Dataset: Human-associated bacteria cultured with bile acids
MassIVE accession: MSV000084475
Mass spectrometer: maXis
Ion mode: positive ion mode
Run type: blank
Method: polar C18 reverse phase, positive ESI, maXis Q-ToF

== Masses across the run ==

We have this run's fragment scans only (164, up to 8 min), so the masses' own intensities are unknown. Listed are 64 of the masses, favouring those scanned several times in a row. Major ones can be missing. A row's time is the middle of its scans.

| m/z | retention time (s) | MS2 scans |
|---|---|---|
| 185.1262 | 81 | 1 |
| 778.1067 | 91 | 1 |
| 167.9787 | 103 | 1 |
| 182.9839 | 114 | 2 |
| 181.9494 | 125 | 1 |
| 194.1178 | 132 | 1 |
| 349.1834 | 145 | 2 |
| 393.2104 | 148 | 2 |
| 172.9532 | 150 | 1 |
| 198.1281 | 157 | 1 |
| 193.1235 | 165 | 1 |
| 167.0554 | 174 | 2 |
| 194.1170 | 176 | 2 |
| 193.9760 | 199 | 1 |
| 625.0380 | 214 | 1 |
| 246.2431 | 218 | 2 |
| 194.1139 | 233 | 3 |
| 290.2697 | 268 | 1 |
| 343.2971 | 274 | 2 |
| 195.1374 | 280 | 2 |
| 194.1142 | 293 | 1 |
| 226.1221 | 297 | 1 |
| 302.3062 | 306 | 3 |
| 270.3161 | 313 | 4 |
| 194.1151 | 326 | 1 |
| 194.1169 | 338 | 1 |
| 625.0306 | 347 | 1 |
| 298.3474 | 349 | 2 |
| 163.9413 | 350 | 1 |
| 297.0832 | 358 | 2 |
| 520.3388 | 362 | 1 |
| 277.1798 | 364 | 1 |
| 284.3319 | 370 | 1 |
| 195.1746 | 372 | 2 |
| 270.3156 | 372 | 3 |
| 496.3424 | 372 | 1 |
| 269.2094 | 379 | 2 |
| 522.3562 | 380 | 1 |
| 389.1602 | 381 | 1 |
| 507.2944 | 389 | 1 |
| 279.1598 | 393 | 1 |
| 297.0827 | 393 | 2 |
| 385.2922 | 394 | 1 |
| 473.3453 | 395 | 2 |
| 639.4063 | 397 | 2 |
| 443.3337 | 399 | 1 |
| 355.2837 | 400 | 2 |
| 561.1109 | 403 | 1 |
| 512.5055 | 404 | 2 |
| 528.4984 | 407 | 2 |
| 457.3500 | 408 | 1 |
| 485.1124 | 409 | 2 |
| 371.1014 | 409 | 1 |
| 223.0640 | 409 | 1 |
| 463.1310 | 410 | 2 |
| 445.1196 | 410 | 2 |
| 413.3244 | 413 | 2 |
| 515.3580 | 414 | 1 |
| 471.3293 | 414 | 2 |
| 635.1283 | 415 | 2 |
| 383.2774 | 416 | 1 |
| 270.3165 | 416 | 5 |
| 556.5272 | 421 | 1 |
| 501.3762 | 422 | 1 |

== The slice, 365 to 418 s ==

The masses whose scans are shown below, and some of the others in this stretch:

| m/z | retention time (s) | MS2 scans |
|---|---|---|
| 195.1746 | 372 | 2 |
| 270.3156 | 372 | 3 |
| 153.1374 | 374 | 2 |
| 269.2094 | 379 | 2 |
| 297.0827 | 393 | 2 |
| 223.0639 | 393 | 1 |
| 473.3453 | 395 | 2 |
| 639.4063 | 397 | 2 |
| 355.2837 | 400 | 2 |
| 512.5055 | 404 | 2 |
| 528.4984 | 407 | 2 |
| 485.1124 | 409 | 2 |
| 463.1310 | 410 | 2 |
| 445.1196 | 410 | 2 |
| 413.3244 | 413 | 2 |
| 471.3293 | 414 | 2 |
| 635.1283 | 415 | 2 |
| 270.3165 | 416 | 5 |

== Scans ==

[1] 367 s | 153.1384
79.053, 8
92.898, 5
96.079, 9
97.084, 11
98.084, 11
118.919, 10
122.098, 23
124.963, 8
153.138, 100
Best ion formula, uncertain: C9H17N2+.

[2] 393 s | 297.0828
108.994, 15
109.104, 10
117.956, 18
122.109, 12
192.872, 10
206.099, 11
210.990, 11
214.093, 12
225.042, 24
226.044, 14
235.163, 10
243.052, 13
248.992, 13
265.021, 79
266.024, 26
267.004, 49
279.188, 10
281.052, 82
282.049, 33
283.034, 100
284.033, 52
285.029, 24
Likely siloxane background ion. Estimated probability 0.95.

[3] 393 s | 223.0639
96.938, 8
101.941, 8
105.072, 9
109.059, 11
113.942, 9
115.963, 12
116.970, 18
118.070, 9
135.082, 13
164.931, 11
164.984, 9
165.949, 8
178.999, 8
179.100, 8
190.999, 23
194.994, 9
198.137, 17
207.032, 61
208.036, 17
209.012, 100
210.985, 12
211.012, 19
Likely siloxane background ion. A better scan would help confirm this. Estimated probability 0.93.

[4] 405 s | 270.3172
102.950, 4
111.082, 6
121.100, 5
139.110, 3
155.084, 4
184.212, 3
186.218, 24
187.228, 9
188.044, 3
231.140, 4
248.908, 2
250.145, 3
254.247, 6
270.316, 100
The ion is C18H40N+. A better scan would help confirm this.

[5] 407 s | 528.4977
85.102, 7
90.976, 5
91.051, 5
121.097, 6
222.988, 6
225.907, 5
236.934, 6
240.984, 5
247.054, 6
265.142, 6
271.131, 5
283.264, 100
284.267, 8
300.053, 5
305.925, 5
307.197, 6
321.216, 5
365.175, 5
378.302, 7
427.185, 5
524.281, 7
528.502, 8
Best ion formula, uncertain: C32H66NO4+. Estimated probability 0.60. Likely class: Fatty Acyls.
Peak assignments:
- 85.102 = C6H13+
- 283.264 = C18H35O2+
- 528.502 = C32H66NO4+ (precursor)
Ranked candidates for C32H62O4 [M+NH4]+:
- 5-tetradecanoyloxyoctadecanoic acid, CCCCCCCCCCCCCC(=O)OC(CCCCCCCCCCCCC)CCCC(=O)O, p=10%
- 4-tetradecanoyloxybutyl tetradecanoate, CCCCCCCCCCCCCC(=O)OCCCCOC(=O)CCCCCCCCCCCCC, p=7%
- (2-methyl-3-tetradecanoyloxypropyl) tetradecanoate, CCCCCCCCCCCCCC(=O)OCC(C)COC(=O)CCCCCCCCCCCCC, p=5%
- 3-tetradecanoyloxybutyl tetradecanoate, CCCCCCCCCCCCCC(=O)OCCC(C)OC(=O)CCCCCCCCCCCCC, p=4%
- diundecan-6-yl decanedioate, CCCCCC(CCCCC)OC(=O)CCCCCCCCC(=O)OC(CCCCC)CCCCC, p=4%
- something else, p=70%

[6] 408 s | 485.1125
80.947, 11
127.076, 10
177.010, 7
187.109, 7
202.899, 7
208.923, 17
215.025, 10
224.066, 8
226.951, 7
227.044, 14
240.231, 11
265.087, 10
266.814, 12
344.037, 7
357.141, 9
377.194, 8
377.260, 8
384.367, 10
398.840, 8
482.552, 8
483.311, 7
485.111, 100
Best ion formula, uncertain: C23H21F3N2NaO3S+. Another ion of the same compound would help confirm this.

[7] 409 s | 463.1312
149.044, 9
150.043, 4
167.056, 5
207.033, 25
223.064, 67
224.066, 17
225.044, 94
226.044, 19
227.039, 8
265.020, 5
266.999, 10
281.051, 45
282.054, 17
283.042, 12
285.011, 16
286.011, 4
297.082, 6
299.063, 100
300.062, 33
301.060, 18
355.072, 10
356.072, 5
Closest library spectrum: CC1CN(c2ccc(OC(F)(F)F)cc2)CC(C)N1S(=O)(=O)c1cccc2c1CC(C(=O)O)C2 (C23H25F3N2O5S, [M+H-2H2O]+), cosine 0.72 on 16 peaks; too weak to name it. No confident formula.

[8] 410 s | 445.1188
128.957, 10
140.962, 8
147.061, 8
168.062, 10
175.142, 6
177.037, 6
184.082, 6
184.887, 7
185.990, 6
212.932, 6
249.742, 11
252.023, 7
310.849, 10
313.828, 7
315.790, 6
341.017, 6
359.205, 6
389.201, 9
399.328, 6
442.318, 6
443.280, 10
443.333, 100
Best ion formula, uncertain: C23H20F3N2O2S+. Another ion of the same compound would help confirm this. Some main peaks are unassigned, so the spectrum may be mixed.

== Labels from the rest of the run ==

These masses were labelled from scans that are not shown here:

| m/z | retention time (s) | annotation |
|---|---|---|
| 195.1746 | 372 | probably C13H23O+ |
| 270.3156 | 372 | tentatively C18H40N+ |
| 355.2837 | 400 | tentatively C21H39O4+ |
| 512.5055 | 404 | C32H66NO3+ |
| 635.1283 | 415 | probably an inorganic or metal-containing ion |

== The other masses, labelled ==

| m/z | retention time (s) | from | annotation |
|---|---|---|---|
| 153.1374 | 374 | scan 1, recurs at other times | tentatively C9H17N2+ (perhaps background, or a peak's tail) |
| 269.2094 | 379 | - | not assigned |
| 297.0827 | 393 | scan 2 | probably a siloxane background ion |
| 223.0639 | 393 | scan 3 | probably a siloxane background ion |
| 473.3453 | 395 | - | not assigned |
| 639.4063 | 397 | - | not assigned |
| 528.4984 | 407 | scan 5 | tentatively C32H66NO4+ |
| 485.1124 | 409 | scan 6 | tentatively C23H21F3N2NaO3S+ |
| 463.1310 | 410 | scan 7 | not assigned |
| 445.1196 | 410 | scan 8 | tentatively C23H20F3N2O2S+ (the spectrum may be mixed) |
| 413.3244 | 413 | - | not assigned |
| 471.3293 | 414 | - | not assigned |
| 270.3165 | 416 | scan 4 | probably C18H40N+ |